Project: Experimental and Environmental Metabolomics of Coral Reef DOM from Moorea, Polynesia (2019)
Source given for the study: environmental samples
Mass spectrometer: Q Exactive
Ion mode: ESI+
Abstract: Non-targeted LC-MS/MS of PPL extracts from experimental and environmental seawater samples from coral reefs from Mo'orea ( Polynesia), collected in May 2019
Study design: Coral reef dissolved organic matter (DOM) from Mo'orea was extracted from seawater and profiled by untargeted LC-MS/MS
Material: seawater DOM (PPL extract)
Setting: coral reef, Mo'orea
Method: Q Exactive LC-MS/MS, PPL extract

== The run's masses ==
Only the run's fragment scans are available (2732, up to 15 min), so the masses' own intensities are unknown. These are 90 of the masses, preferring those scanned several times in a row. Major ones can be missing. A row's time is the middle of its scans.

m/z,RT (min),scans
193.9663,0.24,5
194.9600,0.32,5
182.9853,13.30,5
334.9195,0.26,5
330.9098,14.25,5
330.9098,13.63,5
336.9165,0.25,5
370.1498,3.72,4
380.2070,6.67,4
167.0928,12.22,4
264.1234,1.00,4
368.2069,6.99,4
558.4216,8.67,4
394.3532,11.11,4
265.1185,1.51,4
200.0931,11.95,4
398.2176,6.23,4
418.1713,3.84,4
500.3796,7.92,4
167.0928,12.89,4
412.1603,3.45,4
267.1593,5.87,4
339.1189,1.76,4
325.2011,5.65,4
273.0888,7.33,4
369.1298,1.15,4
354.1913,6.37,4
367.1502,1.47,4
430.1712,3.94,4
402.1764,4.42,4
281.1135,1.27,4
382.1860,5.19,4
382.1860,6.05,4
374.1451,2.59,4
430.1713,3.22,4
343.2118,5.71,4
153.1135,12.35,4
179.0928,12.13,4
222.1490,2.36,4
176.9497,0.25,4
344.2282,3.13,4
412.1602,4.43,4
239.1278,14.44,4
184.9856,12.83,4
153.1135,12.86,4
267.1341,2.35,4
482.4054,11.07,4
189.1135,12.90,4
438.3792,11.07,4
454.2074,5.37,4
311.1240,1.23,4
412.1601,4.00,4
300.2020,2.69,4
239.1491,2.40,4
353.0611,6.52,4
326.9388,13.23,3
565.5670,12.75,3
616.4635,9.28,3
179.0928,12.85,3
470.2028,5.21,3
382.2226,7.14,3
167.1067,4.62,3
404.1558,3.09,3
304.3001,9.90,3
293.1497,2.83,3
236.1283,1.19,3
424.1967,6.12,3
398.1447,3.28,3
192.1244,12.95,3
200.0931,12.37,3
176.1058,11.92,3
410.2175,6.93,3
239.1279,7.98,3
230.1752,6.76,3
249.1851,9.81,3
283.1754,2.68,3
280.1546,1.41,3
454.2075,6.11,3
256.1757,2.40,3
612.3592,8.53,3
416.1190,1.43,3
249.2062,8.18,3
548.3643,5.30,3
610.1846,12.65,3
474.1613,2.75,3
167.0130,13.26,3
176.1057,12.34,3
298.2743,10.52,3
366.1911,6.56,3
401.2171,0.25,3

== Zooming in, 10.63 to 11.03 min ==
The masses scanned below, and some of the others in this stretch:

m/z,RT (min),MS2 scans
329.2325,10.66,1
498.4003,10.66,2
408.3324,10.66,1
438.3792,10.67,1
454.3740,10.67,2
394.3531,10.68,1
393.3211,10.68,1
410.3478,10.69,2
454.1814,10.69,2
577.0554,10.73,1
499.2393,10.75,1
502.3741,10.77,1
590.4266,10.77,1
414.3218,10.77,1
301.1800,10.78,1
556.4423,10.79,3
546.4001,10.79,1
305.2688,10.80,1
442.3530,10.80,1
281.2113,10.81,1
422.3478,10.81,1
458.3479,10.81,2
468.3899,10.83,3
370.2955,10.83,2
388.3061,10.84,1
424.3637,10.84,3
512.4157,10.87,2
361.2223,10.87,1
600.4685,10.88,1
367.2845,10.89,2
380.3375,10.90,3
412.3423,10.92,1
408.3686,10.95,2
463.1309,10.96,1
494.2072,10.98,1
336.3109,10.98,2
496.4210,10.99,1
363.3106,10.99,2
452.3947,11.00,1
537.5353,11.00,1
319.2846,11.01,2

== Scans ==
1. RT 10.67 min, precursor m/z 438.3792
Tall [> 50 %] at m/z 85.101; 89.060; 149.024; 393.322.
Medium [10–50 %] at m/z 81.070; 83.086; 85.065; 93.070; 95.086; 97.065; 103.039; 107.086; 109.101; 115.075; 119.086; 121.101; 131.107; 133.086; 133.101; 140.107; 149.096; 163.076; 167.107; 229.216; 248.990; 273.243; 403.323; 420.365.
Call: Ion C23H52NO6+, likely [M+NH4]+ of C23H48O6; structure open. A better scan would help confirm this.
Peaks:
m/z 81.070 C6H9+
m/z 83.086 C6H11+
m/z 85.065 C5H9O+
m/z 85.101 C6H13+
m/z 93.070 C7H9+
m/z 95.086 C7H11+
m/z 97.065 C6H9O+
m/z 103.039 C4H7O3+
m/z 107.086 C8H11+
m/z 109.101 C8H13+
m/z 115.075 C6H11O2+
m/z 119.086 C9H11+
m/z 121.101 C9H13+
m/z 131.107 C7H15O2+
m/z 133.101 C10H13+
m/z 149.096 C10H13O+
m/z 167.107 C10H15O2+
m/z 229.216 C14H29O2+
m/z 393.322 C21H45O6+ (loss of C2H7N)

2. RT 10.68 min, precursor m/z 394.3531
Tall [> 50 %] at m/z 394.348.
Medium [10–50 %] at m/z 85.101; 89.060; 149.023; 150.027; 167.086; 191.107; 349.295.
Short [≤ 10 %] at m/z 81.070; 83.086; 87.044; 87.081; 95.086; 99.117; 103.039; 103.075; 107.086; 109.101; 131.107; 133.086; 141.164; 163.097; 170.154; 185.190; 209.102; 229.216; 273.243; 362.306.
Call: Losses from the precursor: C2H7N to 349.295. Low-mass fragments fit 170.154 C10H20NO+, 163.097 C7H15O4+, 141.164 C10H21+, 133.086 C6H13O3+, 131.107 C7H15O2+, 109.101 C8H13+, 107.086 C8H11+, 103.075 C5H11O2+, 103.039 C4H7O3+, 99.117 C7H15+, 95.086 C7H11+, 89.060 C4H9O2+, 87.081 C5H11O+, 87.044 C4H7O2+, 85.101 C6H13+, 83.086 C6H11+, 81.070 C6H9+.

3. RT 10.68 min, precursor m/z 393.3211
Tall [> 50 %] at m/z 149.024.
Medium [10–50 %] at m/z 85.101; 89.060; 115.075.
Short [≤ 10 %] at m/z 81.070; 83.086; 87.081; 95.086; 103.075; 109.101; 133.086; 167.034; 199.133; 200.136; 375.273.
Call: Ion C21H45O6+, likely [M+H]+ of C21H44O6; structure open.

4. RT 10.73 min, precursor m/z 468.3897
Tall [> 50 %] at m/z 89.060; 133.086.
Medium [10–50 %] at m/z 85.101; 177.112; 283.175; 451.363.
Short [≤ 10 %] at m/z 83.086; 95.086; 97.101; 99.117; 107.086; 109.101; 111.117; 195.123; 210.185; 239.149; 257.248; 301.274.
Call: Ion C24H54NO7+, likely [M+NH4]+ of C24H50O7; structure open. Class: Organooxygen compounds.
Peaks:
m/z 85.101 C6H13+
m/z 95.086 C7H11+
m/z 97.101 C7H13+
m/z 111.117 C8H15+
m/z 195.123 C8H19O5+
m/z 210.185 C13H24NO+
m/z 239.149 C10H23O6+
m/z 283.175 C12H27O7+ (loss of C12H27N)
m/z 451.363 C24H51O7+ (loss of NH3)
Ranked candidates for C24H50O7 [M+NH4]+:
Hexaethylene glycol monododecyl ether, CCCCCCCCCCCCOCCOCCOCCOCCOCCOCCO (0.38)
CCCCCCCCCCC(C)OCCOCCOCCOCCOCCOCCO (in silico) (0.05)
other (0.57)

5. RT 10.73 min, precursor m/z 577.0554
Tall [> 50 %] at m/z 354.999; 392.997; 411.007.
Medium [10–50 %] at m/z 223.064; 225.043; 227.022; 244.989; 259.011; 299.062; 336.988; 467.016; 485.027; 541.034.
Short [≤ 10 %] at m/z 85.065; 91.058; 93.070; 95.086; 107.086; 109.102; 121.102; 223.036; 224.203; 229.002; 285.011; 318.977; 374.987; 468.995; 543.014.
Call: Losses from the precursor: 2 H2O to 541.034. Low-mass fragments fit 121.102 C9H13+, 109.102 C8H13+, 107.086 C8H11+, 95.086 C7H11+, 93.070 C7H9+, 85.065 C5H9O+.

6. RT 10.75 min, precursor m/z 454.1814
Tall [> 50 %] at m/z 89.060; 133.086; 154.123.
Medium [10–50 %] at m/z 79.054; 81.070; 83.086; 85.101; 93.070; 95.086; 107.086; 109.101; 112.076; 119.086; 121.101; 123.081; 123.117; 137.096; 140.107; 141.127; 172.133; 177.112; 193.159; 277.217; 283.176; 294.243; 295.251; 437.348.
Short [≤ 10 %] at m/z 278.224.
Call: Low-mass fragments fit 172.133 C9H18NO2+, 154.123 C9H16NO+, 141.127 C9H17O+, 140.107 C8H14NO+, 137.096 C9H13O+, 133.086 C6H13O3+, 123.117 C9H15+, 123.081 C8H11O+, 121.101 C9H13+, 119.086 C9H11+, 112.076 C6H10NO+, 109.101 C8H13+, 107.086 C8H11+, 95.086 C7H11+, 93.070 C7H9+, 89.060 C4H9O2+, 85.101 C6H13+, 83.086 C6H11+, 81.070 C6H9+, 79.054 C6H7+.

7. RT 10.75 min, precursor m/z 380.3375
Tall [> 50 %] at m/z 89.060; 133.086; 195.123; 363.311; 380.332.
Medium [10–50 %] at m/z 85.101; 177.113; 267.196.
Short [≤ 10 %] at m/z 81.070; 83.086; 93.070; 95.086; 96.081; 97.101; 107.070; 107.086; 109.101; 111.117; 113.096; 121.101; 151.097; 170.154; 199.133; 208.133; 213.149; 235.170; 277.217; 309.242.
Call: Losses from the precursor: NH3 to 363.311. Low-mass fragments fit 170.154 C10H20NO+, 151.097 C6H15O4+, 133.086 C6H13O3+, 109.101 C8H13+, 107.070 C4H11O3+, 95.086 C7H11+, 89.060 C4H9O2+, 85.101 C6H13+, 81.070 C6H9+.

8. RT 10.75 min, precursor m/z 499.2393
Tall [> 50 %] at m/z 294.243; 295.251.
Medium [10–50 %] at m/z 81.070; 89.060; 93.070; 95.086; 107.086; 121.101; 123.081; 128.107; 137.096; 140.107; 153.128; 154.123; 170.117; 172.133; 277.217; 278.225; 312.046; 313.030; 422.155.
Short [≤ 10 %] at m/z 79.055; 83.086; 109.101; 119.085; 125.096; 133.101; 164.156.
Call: Low-mass fragments fit 172.133 C9H18NO2+, 170.117 C9H16NO2+, 154.123 C9H16NO+, 153.128 C10H17O+, 140.107 C8H14NO+, 137.096 C9H13O+, 133.101 C10H13+, 128.107 C7H14NO+, 125.096 C8H13O+, 123.081 C8H11O+, 121.101 C9H13+, 119.085 C9H11+, 109.101 C8H13+, 107.086 C8H11+, 95.086 C7H11+, 93.070 C7H9+, 89.060 C4H9O2+, 83.086 C6H11+, 81.070 C6H9+, 79.055 C6H7+.

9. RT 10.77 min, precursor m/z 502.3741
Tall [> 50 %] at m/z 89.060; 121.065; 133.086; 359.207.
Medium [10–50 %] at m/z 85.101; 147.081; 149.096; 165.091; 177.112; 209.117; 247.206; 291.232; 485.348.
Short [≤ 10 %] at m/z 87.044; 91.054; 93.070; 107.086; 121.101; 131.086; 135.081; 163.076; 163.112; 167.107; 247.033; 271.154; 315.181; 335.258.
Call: Ion C27H52NO7+, likely [M+NH4]+ of C27H48O7; structure open. Class: Benzene and substituted derivatives.
Peaks:
m/z 85.101 C6H13+
m/z 87.044 C4H7O2+
m/z 93.070 C7H9+
m/z 107.086 C8H11+
m/z 121.065 C8H9O+
m/z 131.086 C10H11+
m/z 147.081 C10H11O+
m/z 149.096 C10H13O+
m/z 165.091 C10H13O2+
m/z 167.107 C10H15O2+
m/z 209.117 C12H17O3+
m/z 247.206 C17H27O+
m/z 271.154 C14H23O5+
m/z 359.207 C18H31O7+ (loss of C9H21N)
m/z 485.348 C27H49O7+ (loss of NH3)
Ranked candidates for C27H48O7 [M+NH4]+:
CCCCCCC(C)(C)c1ccc(OCCOCCOCCOCCOCCOCCO)cc1 (0.21)
CCCCCCCCCc1ccc(OCCOCCOCCOCCOCCOCCO)cc1 (0.14)
other (0.65)

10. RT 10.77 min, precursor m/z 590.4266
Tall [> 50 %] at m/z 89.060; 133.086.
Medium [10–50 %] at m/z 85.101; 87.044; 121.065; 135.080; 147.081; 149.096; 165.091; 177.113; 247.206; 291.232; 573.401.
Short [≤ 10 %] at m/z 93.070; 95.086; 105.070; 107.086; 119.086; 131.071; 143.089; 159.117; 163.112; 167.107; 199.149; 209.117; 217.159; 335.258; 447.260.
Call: Tentatively CCCCCCCCCc1ccc(OCCOCCOCCOCCOCCOCCOCCOCCO)cc1 or a related isomer (C31H56O9, [M+NH4]+). Class: Phenol ethers.
Peaks:
m/z 85.101 C6H13+
m/z 87.044 C4H7O2+
m/z 93.070 C7H9+
m/z 95.086 C7H11+
m/z 105.070 C8H9+
m/z 107.086 C8H11+
m/z 119.086 C9H11+
m/z 121.065 C8H9O+
m/z 131.071 C6H11O3+
m/z 135.080 C9H11O+
m/z 147.081 C10H11O+
m/z 149.096 C10H13O+
m/z 159.117 C12H15+
m/z 163.112 C11H15O+
m/z 165.091 C10H13O2+
m/z 167.107 C10H15O2+
m/z 199.149 C15H19+
m/z 209.117 C12H17O3+
m/z 217.159 C15H21O+
m/z 247.206 C17H27O+
m/z 291.232 C19H31O2+
m/z 447.260 C22H39O9+ (loss of C9H21N)
m/z 573.401 C31H57O9+ (loss of NH3)
Ranked candidates for C31H56O9 [M+NH4]+:
CCCCCCCCCc1ccc(OCCOCCOCCOCCOCCOCCOCCOCCO)cc1 (0.30)
CCCCCCC(C)(C)c1ccc(OCCOCCOCCOCCOCCOCCOCCOCCO)cc1 (0.20)
other (0.50)

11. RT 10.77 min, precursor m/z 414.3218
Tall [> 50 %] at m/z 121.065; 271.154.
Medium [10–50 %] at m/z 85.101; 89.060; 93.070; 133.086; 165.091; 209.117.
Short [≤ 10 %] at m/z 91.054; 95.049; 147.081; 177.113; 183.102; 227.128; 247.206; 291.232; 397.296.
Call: Ion C23H44NO5+, likely [M+NH4]+ of C23H40O5; structure open.
Peaks:
m/z 85.101 C6H13+
m/z 93.070 C7H9+
m/z 121.065 C8H9O+
m/z 147.081 C10H11O+
m/z 165.091 C10H13O2+
m/z 183.102 C10H15O3+
m/z 209.117 C12H17O3+
m/z 271.154 C14H23O5+ (loss of C9H21N)
m/z 397.296 C23H41O5+ (loss of NH3)

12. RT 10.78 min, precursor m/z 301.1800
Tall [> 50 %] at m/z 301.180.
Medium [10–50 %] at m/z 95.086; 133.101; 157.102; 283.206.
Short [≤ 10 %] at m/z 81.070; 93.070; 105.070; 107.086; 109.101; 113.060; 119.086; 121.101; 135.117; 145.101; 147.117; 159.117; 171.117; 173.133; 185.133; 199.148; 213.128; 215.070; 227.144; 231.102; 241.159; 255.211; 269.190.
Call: The ion is C19H25O3+. May be an in-source fragment.
Peaks:
m/z 81.070 C6H9+
m/z 93.070 C7H9+
m/z 95.086 C7H11+
m/z 105.070 C8H9+ (loss of C11H16O3)
m/z 107.086 C8H11+ (loss of C11H14O3)
m/z 109.101 C8H13+ (loss of C11H12O3)
m/z 113.060 C6H9O2+ (loss of C13H16O)
m/z 119.086 C9H11+ (loss of C10H14O3)
m/z 121.101 C9H13+ (loss of C10H12O3)
m/z 133.101 C10H13+ (loss of C9H12O3)
m/z 135.117 C10H15+ (loss of C9H10O3)
m/z 145.101 C11H13+ (loss of C8H12O3)
m/z 147.117 C11H15+ (loss of C8H10O3)
m/z 157.102 C12H13+ (loss of C7H12O3)
m/z 159.117 C12H15+ (loss of C7H10O3)
m/z 171.117 C13H15+ (loss of C6H10O3)
m/z 173.133 C13H17+ (loss of C6H8O3)
m/z 185.133 C14H17+ (loss of C5H8O3)
m/z 199.148 C15H19+ (loss of C4H6O3)
m/z 213.128 C15H17O+ (loss of C4H8O2)
m/z 215.070 C13H11O3+ (loss of C6H14)
m/z 227.144 C16H19O+ (loss of C3H6O2)
m/z 231.102 C14H15O3+ (loss of C5H10)
m/z 241.159 C17H21O+ (loss of C2H4O2)
m/z 301.180 precursor

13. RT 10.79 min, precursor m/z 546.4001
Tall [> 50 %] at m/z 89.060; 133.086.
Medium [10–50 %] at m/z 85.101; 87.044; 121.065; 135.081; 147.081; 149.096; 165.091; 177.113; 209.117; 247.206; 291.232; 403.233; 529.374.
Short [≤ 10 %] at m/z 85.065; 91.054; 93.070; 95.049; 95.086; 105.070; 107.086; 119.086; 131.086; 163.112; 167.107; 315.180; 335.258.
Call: Tentatively CCCCCCCCCc1ccc(OCCOCCOCCOCCOCCOCCOCCO)cc1 or a related isomer (C29H52O8, [M+NH4]+). Class: Benzene and substituted derivatives.
Peaks:
m/z 85.065 C5H9O+
m/z 85.101 C6H13+
m/z 87.044 C4H7O2+
m/z 91.054 C7H7+
m/z 93.070 C7H9+
m/z 95.049 C6H7O+
m/z 95.086 C7H11+
m/z 105.070 C8H9+
m/z 107.086 C8H11+
m/z 119.086 C9H11+
m/z 121.065 C8H9O+
m/z 131.086 C10H11+
m/z 135.081 C9H11O+
m/z 147.081 C10H11O+
m/z 149.096 C10H13O+
m/z 163.112 C11H15O+
m/z 165.091 C10H13O2+
m/z 167.107 C10H15O2+
m/z 209.117 C12H17O3+
m/z 247.206 C17H27O+
m/z 291.232 C19H31O2+
m/z 315.180 C16H27O6+
m/z 403.233 C20H35O8+ (loss of C9H21N)
m/z 529.374 C29H53O8+ (loss of NH3)
Ranked candidates for C29H52O8 [M+NH4]+:
CCCCCCCCCc1ccc(OCCOCCOCCOCCOCCOCCOCCO)cc1 (0.22)
CCCCCCC(C)(C)c1ccc(OCCOCCOCCOCCOCCOCCOCCO)cc1 (0.18)
other (0.60)

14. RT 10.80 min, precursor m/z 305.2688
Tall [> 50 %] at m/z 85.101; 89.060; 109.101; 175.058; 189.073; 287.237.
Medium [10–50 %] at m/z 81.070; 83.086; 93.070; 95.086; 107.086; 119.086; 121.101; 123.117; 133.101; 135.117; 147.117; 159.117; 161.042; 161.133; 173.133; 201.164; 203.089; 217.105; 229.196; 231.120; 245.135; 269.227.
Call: The ion is C17H37O4+. A better scan would help confirm this.

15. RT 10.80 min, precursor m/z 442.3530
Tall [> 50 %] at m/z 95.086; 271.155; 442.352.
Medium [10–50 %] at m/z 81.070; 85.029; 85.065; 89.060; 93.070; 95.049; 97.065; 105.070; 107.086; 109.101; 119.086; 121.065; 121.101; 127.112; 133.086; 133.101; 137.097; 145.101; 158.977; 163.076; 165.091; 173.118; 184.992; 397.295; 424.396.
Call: Ion C25H48NO5+, likely [M+NH4]+ of C25H44O5; structure open.
Peaks:
m/z 81.070 C6H9+
m/z 85.029 C4H5O2+
m/z 85.065 C5H9O+
m/z 93.070 C7H9+
m/z 95.049 C6H7O+
m/z 95.086 C7H11+
m/z 97.065 C6H9O+
m/z 105.070 C8H9+
m/z 107.086 C8H11+
m/z 109.101 C8H13+
m/z 119.086 C9H11+
m/z 121.065 C8H9O+
m/z 121.101 C9H13+
m/z 127.112 C8H15O+
m/z 133.101 C10H13+
m/z 137.097 C9H13O+
m/z 145.101 C11H13+
m/z 163.076 C10H11O2+
m/z 165.091 C10H13O2+
m/z 173.118 C9H17O3+
m/z 271.155 C14H23O5+ (loss of C11H25N)
m/z 397.295 C23H41O5+ (loss of C2H7N)
m/z 442.352 precursor

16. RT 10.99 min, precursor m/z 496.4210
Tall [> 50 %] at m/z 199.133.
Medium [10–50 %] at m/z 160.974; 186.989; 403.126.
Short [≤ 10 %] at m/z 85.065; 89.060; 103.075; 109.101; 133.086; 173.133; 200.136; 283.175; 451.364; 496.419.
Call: Tentatively 3,6,9,12,15,18-Hexaoxadotriacontan-1-ol, CCCCCCCCCCCCCCOCCOCCOCCOCCOCCOCCO or a related isomer (C26H54O7, [M+NH4]+). Class: Organooxygen compounds. A better scan would help confirm this.
Peaks:
m/z 85.065 C5H9O+
m/z 103.075 C5H11O2+
m/z 109.101 C8H13+
m/z 199.133 C11H19O3+
m/z 451.364 C24H51O7+ (loss of C2H7N)
m/z 496.419 precursor
Ranked candidates for C26H54O7 [M+NH4]+:
3,6,9,12,15,18-Hexaoxadotriacontan-1-ol, CCCCCCCCCCCCCCOCCOCCOCCOCCOCCOCCO (0.24)
other (0.76)

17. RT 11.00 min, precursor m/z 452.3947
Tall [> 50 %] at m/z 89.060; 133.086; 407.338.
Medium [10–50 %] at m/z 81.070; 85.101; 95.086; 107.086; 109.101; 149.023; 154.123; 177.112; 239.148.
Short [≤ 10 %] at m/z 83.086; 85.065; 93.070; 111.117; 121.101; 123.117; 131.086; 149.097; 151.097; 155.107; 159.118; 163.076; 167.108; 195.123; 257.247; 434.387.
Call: Tentatively CCCCCCCCCCCCCCOCCOCCOCCOCCOCCO or a related isomer (C24H50O6, [M+NH4]+). Class: Organooxygen compounds.
Peaks:
m/z 81.070 C6H9+
m/z 83.086 C6H11+
m/z 85.065 C5H9O+
m/z 85.101 C6H13+
m/z 93.070 C7H9+
m/z 95.086 C7H11+
m/z 107.086 C8H11+
m/z 109.101 C8H13+
m/z 111.117 C8H15+
m/z 121.101 C9H13+
m/z 123.117 C9H15+
m/z 131.086 C10H11+
m/z 149.097 C10H13O+
m/z 151.097 C6H15O4+
m/z 154.123 C9H16NO+
m/z 155.107 C9H15O2+
m/z 159.118 C12H15+
m/z 167.108 C10H15O2+
m/z 195.123 C8H19O5+
m/z 239.148 C10H23O6+
m/z 407.338 C22H47O6+ (loss of C2H7N)
Ranked candidates for C24H50O6 [M+NH4]+:
CCCCCCCCCCCCCCOCCOCCOCCOCCOCCO (0.27)
other (0.73)

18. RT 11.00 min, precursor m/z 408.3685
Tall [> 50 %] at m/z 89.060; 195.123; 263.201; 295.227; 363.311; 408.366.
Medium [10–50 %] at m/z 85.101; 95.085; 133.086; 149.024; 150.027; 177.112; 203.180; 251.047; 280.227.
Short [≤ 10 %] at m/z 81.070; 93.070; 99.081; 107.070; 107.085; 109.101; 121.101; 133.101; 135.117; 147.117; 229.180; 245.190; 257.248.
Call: Losses from the precursor: C2H7N to 363.311. Low-mass fragments fit 147.117 C11H15+, 135.117 C10H15+, 133.101 C10H13+, 133.086 C6H13O3+, 121.101 C9H13+, 109.101 C8H13+, 107.085 C8H11+, 107.070 C4H11O3+, 99.081 C6H11O+, 95.085 C7H11+, 93.070 C7H9+, 89.060 C4H9O2+, 85.101 C6H13+, 81.070 C6H9+.

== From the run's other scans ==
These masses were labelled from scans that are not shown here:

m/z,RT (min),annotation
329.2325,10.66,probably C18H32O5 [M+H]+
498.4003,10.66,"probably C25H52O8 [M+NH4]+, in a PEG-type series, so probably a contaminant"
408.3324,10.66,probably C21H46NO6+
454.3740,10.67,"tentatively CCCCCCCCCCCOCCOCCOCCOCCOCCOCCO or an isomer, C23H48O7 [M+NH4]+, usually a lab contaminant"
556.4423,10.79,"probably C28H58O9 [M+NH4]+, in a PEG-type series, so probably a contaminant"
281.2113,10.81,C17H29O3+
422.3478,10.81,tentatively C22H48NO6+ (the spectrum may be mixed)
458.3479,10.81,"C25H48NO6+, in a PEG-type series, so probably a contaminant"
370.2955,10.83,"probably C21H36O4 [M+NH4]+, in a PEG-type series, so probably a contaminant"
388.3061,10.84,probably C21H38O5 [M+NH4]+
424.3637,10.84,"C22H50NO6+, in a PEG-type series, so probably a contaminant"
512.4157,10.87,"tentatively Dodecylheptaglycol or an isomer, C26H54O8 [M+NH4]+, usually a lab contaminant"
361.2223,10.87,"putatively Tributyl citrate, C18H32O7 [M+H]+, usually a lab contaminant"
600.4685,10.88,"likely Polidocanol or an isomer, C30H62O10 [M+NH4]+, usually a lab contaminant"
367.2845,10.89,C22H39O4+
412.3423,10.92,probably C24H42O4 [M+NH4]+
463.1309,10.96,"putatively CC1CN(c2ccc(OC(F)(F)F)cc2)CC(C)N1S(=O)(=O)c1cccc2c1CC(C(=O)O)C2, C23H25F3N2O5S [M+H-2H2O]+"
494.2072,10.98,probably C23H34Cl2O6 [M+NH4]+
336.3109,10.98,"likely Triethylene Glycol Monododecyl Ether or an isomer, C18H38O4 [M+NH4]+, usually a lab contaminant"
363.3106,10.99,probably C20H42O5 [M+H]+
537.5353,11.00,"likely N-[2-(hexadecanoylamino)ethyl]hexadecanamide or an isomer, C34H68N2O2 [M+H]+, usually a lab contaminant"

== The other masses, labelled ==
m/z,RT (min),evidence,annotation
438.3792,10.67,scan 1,"probably C23H48O6 [M+NH4]+, in a PEG-type series, so probably a contaminant"
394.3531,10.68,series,"probably an ethoxylated polymer, in a series with steps of C2H4O"
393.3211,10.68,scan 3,probably C21H44O6 [M+H]+
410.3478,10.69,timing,probably [M+NH4]+ of the molecule that gives 393.3211 (C21H44O6)
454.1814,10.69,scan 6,unknown
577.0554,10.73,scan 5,unknown
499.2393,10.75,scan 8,unknown
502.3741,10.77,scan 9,"probably C27H48O7 [M+NH4]+, in a PEG-type series, so probably a contaminant"
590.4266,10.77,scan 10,"tentatively CCCCCCCCCc1ccc(OCCOCCOCCOCCOCCOCCOCCOCCO)cc1 or an isomer, C31H56O9 [M+NH4]+, usually a lab contaminant"
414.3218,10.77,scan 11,"probably C23H40O5 [M+NH4]+, in a PEG-type series, so probably a contaminant"
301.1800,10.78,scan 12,probably C19H25O3+
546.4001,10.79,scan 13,"tentatively CCCCCCCCCc1ccc(OCCOCCOCCOCCOCCOCCOCCO)cc1 or an isomer, C29H52O8 [M+NH4]+, usually a lab contaminant"
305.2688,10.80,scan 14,probably C17H37O4+
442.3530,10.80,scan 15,probably C25H44O5 [M+NH4]+
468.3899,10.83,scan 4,"probably C24H50O7 [M+NH4]+, in a PEG-type series, so probably a contaminant"
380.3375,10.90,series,"probably an ethoxylated polymer, in a series with steps of C2H4O"
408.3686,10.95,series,"probably an ethoxylated polymer, in a series with steps of C2H4O"
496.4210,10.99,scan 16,"tentatively 3,6,9,12,15,18-Hexaoxadotriacontan-1-ol or an isomer, C26H54O7 [M+NH4]+, usually a lab contaminant"
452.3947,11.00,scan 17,"tentatively CCCCCCCCCCCCCCOCCOCCOCCOCCOCCO or an isomer, C24H50O6 [M+NH4]+, usually a lab contaminant"
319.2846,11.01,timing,"probably [M+H]+ of the molecule that gives 336.3109 (likely Triethylene Glycol Monododecyl Ether or an isomer), usually a lab contaminant"

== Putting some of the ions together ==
- At 10.68 min, 2 masses probably come from one molecule, C21H44O6: 393.3211 [M+H]+ and 410.3478 [M+NH4]+.
- At 10.98 min, 2 masses probably come from one molecule, likely Triethylene Glycol Monododecyl Ether or an isomer (C18H38O4), usually a lab contaminant: 336.3109 [M+NH4]+ and 319.2846 [M+H]+.